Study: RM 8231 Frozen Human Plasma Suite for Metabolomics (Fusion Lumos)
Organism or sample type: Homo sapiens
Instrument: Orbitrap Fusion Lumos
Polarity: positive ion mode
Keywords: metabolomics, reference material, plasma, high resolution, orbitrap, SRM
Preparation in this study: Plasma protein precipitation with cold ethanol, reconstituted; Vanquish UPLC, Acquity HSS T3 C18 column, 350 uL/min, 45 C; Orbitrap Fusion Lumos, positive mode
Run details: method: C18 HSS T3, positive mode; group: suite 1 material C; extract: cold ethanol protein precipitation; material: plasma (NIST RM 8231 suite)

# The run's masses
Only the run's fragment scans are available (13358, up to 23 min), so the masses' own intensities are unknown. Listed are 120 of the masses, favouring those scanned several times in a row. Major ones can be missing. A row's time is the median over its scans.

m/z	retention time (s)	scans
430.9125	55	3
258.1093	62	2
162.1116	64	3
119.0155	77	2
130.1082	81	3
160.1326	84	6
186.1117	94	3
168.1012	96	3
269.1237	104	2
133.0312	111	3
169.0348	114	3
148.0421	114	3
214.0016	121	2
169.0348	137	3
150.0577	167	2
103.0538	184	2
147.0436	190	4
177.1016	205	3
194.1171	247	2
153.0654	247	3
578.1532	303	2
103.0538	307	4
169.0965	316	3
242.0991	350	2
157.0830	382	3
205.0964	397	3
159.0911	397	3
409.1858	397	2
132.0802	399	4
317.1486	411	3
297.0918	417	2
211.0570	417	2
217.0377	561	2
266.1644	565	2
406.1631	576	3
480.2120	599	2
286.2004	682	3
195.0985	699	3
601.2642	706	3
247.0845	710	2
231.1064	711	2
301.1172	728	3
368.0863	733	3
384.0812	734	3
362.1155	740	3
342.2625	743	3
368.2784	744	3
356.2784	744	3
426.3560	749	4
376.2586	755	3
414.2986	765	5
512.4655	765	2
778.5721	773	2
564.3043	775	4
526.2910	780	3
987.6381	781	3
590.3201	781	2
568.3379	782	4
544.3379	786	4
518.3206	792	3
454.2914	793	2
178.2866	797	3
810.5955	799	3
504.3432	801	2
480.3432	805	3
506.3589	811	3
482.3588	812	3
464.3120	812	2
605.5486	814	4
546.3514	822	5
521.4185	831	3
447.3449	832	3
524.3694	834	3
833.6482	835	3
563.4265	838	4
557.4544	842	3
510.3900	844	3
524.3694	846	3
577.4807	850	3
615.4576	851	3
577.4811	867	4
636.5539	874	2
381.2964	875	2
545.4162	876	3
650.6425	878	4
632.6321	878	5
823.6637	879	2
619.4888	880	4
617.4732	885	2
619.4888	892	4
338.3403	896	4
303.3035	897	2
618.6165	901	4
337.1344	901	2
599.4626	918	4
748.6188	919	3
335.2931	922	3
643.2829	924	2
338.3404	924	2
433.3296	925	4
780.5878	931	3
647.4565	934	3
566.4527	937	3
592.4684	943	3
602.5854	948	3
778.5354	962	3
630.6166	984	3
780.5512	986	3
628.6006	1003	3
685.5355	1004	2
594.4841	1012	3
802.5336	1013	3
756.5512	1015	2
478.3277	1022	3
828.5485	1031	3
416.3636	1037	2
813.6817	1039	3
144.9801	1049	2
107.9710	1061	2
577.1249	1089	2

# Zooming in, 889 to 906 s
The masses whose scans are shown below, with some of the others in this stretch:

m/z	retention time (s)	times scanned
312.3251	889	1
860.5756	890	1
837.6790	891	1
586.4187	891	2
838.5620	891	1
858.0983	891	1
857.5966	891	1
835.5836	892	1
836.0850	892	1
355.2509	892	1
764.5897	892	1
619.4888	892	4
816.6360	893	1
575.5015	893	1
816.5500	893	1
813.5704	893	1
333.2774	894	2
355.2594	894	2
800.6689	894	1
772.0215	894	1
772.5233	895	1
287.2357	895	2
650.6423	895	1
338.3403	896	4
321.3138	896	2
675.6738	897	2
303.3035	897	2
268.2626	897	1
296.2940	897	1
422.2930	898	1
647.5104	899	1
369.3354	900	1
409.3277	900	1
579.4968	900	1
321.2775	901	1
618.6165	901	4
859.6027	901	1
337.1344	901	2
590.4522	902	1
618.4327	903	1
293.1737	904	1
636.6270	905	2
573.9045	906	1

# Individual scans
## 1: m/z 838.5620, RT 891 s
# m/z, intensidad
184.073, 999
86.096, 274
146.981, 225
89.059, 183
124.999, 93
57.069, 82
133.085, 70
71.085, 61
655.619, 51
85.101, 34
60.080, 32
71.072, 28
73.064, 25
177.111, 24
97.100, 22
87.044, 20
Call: Low-mass fragments fit 133.085 C6H13O3+, 89.059 C4H9O2+, 86.096 C5H12N+, 71.085 C5H11+, 57.069 C4H9+. Often a marker: 89.059 (polyethylene glycol unit); isomers are possible.

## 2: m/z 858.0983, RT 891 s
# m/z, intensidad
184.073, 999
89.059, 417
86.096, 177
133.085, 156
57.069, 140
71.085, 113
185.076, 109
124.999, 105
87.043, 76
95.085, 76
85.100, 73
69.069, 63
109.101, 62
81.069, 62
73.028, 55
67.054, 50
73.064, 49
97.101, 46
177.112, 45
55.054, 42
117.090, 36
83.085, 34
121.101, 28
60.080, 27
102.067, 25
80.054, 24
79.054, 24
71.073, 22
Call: Low-mass fragments fit 133.085 C6H13O3+, 109.101 C8H13+, 95.085 C7H11+, 89.059 C4H9O2+, 87.043 C4H7O2+, 86.096 C5H12N+, 85.100 C6H13+, 81.069 C6H9+, 73.028 C3H5O2+, 71.085 C5H11+, 69.069 C5H9+, 67.054 C5H7+, 57.069 C4H9+. Often a marker: 133.085 (polyethylene glycol unit), 89.059 (polyethylene glycol unit); isomers are possible.

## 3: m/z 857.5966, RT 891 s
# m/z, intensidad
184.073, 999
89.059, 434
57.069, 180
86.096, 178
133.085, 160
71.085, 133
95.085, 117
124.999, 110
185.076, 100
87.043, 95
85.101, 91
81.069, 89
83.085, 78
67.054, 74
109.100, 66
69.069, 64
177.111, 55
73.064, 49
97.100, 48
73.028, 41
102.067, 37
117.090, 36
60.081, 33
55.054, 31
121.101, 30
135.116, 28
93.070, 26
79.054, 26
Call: Tentative composition C46H86N2O10P+. This ion alone may not settle the call.
Peaks:
- 184.073: C5H15NO4P+
- 124.999: C2H6O4P+
- 109.100: C8H13+
- 97.100: C7H13+
- 95.085: C7H11+
- 87.043: C4H7O2+
- 86.096: C5H12N+
- 85.101: C6H13+
- 83.085: C6H11+
- 81.069: C6H9+
- 73.064: C4H9O+
- 73.028: C3H5O2+
- 71.085: C5H11+
- 69.069: C5H9+
- 67.054: C5H7+
- 57.069: C4H9+

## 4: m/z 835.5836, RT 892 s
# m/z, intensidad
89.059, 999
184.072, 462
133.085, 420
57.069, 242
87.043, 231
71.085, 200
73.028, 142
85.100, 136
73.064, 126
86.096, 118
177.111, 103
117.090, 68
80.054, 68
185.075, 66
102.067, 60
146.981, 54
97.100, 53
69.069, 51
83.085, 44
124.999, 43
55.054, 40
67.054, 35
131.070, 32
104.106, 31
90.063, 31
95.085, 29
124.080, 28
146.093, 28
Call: Low-mass fragments fit 133.085 C6H13O3+, 117.090 C6H13O2+, 97.100 C7H13+, 89.059 C4H9O2+, 87.043 C4H7O2+, 86.096 C5H12N+, 85.100 C6H13+, 73.064 C4H9O+, 73.028 C3H5O2+, 71.085 C5H11+, 69.069 C5H9+, 57.069 C4H9+. Often a marker: 133.085 (polyethylene glycol unit), 89.059 (polyethylene glycol unit); isomers are possible.

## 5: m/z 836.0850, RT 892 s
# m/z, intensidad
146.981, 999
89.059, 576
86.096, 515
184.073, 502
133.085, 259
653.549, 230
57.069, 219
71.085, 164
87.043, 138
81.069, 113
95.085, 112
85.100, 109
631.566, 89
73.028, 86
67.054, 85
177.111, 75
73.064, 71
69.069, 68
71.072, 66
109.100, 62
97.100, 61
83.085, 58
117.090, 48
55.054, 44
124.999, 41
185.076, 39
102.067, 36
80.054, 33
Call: Low-mass fragments fit 133.085 C6H13O3+, 109.100 C8H13+, 97.100 C7H13+, 95.085 C7H11+, 89.059 C4H9O2+, 87.043 C4H7O2+, 86.096 C5H12N+, 85.100 C6H13+, 83.085 C6H11+, 81.069 C6H9+, 73.064 C4H9O+, 73.028 C3H5O2+, 71.085 C5H11+, 69.069 C5H9+, 67.054 C5H7+, 57.069 C4H9+. Often a marker: 133.085 (polyethylene glycol unit), 89.059 (polyethylene glycol unit); isomers are possible.

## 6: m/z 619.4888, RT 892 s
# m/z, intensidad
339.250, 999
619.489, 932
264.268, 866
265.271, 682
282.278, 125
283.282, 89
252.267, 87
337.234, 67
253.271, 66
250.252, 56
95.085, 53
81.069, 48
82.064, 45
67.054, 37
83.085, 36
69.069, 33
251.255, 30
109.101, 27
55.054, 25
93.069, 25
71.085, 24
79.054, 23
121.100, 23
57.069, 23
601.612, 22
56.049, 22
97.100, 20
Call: Tentative composition C36H68NaO6+. A better scan would help confirm this.

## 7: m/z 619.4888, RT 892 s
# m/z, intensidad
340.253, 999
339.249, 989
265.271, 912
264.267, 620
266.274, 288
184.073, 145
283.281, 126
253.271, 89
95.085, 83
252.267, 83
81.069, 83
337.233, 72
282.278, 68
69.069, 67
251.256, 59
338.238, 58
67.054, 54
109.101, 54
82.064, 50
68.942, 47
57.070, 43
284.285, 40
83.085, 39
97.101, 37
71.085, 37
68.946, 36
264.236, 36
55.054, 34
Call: Tentative composition C36H68NaO6+. A better scan would help confirm this. Much of the strong signal is not assigned to this ion.

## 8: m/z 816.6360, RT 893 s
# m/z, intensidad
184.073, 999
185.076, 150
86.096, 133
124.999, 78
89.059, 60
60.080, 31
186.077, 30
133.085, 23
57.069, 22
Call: A weak lead: PC 38:2, C46H88NO8P, [M+H]+. What was isolated is the M+2 isotope of that ion.

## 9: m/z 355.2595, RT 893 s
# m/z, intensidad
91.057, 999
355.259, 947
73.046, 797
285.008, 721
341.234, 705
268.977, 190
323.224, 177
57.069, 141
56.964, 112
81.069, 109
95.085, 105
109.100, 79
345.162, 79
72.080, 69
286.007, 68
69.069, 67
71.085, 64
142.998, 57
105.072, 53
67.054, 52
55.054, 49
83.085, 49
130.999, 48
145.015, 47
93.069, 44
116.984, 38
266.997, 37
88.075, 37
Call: Composition C22H36NaO2+; not identified further. This ion alone may not settle the call. Much of the strong signal is not assigned to this ion.

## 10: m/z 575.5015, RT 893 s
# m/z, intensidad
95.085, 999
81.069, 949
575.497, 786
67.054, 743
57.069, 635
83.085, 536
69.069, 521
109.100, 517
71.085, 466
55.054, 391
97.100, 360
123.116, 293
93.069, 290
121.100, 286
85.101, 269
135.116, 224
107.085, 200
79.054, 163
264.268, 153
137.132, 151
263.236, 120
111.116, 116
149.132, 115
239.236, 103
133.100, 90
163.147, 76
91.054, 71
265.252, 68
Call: Likely formula C37H68O5 ([M+H-H2O]+, ion C37H67O4+).
Peaks:
- 575.497: precursor
- 263.236: C18H31O+
- 239.236: C16H31O+
- 163.147: C12H19+
- 149.132: C11H17+
- 137.132: C10H17+
- 135.116: C10H15+
- 133.100: C10H13+
- 123.116: C9H15+
- 121.100: C9H13+
- 111.116: C8H15+
- 109.100: C8H13+
- 107.085: C8H11+
- 97.100: C7H13+
- 95.085: C7H11+
- 93.069: C7H9+
- 91.054: C7H7+
- 85.101: C6H13+
- 83.085: C6H11+
- 81.069: C6H9+
- 79.054: C6H7+
- 71.085: C5H11+
- 69.069: C5H9+
- 67.054: C5H7+
- 57.069: C4H9+
- 55.054: C4H7+

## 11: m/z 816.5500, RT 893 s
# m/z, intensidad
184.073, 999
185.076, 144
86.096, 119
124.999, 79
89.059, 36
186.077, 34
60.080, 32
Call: Level 4: C47H79NO8P+.
Peaks:
- 184.073: C5H15NO4P+
- 124.999: C2H6O4P+
- 86.096: C5H12N+

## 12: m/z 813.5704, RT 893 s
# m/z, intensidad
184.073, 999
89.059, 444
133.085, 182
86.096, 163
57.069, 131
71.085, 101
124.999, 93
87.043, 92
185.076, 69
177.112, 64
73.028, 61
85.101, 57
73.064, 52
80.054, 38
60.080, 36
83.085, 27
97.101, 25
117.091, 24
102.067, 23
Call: Low-mass fragments fit 133.085 C6H13O3+, 89.059 C4H9O2+, 87.043 C4H7O2+, 86.096 C5H12N+, 85.101 C6H13+, 73.064 C4H9O+, 73.028 C3H5O2+, 71.085 C5H11+, 57.069 C4H9+. Often a marker: 133.085 (polyethylene glycol unit), 89.059 (polyethylene glycol unit); isomers are possible.

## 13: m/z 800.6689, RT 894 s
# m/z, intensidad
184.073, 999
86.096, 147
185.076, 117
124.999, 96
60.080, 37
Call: Lipid SM 41:2;O2 (C46H91N2O6P, [M+H]+); chains and positions are not fixed. What was isolated is the M+1 isotope of that ion.

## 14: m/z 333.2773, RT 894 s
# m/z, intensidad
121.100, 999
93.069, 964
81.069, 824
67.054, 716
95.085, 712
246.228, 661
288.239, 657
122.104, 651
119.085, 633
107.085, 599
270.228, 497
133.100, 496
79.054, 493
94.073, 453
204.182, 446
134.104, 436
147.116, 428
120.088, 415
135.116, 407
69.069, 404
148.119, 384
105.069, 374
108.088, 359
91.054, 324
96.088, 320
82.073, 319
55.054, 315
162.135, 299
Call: Composition C22H37O2+; not identified further.
Possible structures for C22H36O2 [M+H]+ (probability):
- Ganaxolone, CC(=O)C1CCC2C3CCC4CC(C)(O)CCC4(C)C3CCC12C, p=0.09
- something else, p=0.91
Peaks:
- 147.116: C11H15+
- 135.116: C10H15+
- 133.100: C10H13+
- 121.100: C9H13+
- 119.085: C9H11+
- 107.085: C8H11+
- 105.069: C8H9+
- 95.085: C7H11+
- 93.069: C7H9+
- 91.054: C7H7+
- 81.069: C6H9+
- 79.054: C6H7+
- 69.069: C5H9+
- 67.054: C5H7+
- 55.054: C4H7+

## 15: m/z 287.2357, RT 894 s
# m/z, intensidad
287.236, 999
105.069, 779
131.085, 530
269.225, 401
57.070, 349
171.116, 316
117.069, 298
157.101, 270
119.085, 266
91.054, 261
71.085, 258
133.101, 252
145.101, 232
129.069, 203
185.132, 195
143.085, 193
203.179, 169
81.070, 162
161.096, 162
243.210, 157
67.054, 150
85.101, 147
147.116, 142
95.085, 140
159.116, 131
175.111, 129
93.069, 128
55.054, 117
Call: Composition C20H31O+; not identified further.
Peaks:
- 287.236: precursor
- 269.225: C20H29+ loss of H2O
- 243.210: C18H27+ loss of C2H4O
- 203.179: C15H23+ loss of C5H8O
- 185.132: C14H17+
- 175.111: C12H15O+
- 171.116: C13H15+
- 161.096: C11H13O+
- 159.116: C12H15+
- 157.101: C12H13+
- 147.116: C11H15+
- 145.101: C11H13+
- 143.085: C11H11+
- 133.101: C10H13+
- 131.085: C10H11+
- 129.069: C10H9+
- 119.085: C9H11+
- 117.069: C9H9+
- 105.069: C8H9+
- 95.085: C7H11+
- 93.069: C7H9+
- 91.054: C7H7+
- 85.101: C6H13+
- 81.070: C6H9+
- 71.085: C5H11+
- 67.054: C5H7+
- 57.070: C4H9+
- 55.054: C4H7+

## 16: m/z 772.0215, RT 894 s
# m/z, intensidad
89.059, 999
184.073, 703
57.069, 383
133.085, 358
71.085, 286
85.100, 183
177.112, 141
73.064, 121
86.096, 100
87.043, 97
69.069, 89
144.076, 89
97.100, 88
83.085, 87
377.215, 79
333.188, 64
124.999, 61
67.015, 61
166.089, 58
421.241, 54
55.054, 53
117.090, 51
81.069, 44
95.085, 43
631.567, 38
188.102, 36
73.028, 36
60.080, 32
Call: Low-mass fragments fit 144.076 C5H10N3O2+, 133.085 C6H13O3+, 117.090 C6H13O2+, 97.100 C7H13+, 89.059 C4H9O2+, 87.043 C4H7O2+, 86.096 C5H12N+, 85.100 C6H13+, 83.085 C6H11+, 73.064 C4H9O+, 71.085 C5H11+, 69.069 C5H9+, 57.069 C4H9+, 55.054 C4H7+. Often a marker: 133.085 (polyethylene glycol unit), 89.059 (polyethylene glycol unit); isomers are possible.

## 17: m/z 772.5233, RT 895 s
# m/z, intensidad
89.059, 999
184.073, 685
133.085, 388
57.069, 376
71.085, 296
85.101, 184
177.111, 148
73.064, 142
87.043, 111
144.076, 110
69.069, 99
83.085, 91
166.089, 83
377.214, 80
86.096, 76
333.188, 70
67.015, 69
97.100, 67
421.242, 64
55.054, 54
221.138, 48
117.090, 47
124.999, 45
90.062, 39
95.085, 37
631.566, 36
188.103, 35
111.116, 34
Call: A weak lead: PE O-38:6, C43H76NO7P, [M+Na]+. This ion alone may not settle the call.
Peaks:
- 117.090: C6H13O2+
- 97.100: C7H13+
- 87.043: C4H7O2+
- 86.096: C5H12N+
- 85.101: C6H13+
- 83.085: C6H11+
- 73.064: C4H9O+
- 71.085: C5H11+
- 69.069: C5H9+
- 67.015: C2H4NaO+
- 57.069: C4H9+
- 55.054: C4H7+

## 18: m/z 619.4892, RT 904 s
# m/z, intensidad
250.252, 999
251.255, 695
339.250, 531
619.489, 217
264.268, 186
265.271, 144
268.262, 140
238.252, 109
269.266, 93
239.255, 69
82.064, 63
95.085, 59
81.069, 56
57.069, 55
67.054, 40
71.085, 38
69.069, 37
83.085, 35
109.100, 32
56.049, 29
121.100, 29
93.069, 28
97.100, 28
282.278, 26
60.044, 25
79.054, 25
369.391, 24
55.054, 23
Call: Tentative composition C36H68NaO6+. A better scan would help confirm this. Much of the strong signal is not assigned to this ion.

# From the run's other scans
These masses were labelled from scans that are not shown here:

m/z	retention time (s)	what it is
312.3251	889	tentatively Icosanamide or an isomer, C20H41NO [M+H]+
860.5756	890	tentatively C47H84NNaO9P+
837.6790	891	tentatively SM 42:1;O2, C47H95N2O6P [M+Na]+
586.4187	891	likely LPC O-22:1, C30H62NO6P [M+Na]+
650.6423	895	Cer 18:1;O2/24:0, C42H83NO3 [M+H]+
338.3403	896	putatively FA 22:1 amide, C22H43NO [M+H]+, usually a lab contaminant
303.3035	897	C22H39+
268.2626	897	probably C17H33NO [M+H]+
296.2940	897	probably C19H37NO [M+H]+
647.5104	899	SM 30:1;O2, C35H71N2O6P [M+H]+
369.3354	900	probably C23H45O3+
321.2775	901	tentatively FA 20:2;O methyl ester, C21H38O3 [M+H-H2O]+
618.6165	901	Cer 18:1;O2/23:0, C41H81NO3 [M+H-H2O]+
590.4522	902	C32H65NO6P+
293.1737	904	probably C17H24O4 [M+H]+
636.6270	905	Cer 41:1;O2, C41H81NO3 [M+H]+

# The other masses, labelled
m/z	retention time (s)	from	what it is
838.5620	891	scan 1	not assigned
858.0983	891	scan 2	not assigned
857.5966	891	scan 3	tentatively C46H86N2O10P+
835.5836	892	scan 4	not assigned
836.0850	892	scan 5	not assigned
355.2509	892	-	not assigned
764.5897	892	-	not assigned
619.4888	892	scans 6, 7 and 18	tentatively C36H68NaO6+
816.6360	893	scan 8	perhaps an isotope peak of C46H89NO8P+
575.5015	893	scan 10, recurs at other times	probably C37H68O5 [M+H-H2O]+ (perhaps background, or a peak's tail)
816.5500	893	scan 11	C47H79NO8P+
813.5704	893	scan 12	not assigned
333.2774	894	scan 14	C22H37O2+
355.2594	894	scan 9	probably C22H36NaO2+ (the spectrum may be mixed)
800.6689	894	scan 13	perhaps an isotope peak of C46H92N2O6P+
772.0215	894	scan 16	not assigned
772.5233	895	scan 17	tentatively PE O-38:6, C43H76NO7P [M+Na]+
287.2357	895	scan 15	C20H31O+
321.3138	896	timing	probably [M+H-NH3]+ of the molecule that gives 338.3403 (putatively FA 22:1 amide), usually a lab contaminant
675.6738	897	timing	probably [2M+H]+ of the molecule that gives 338.3403 (putatively FA 22:1 amide), usually a lab contaminant
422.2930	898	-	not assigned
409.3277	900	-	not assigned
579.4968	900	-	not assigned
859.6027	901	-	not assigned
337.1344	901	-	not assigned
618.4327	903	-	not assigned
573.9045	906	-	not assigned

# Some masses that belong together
- At 896 s, 3 masses probably come from one molecule, putatively FA 22:1 amide (C22H43NO), usually a lab contaminant: 338.3403 [M+H]+, 675.6738 [2M+H]+ and 321.3138 [M+H-NH3]+.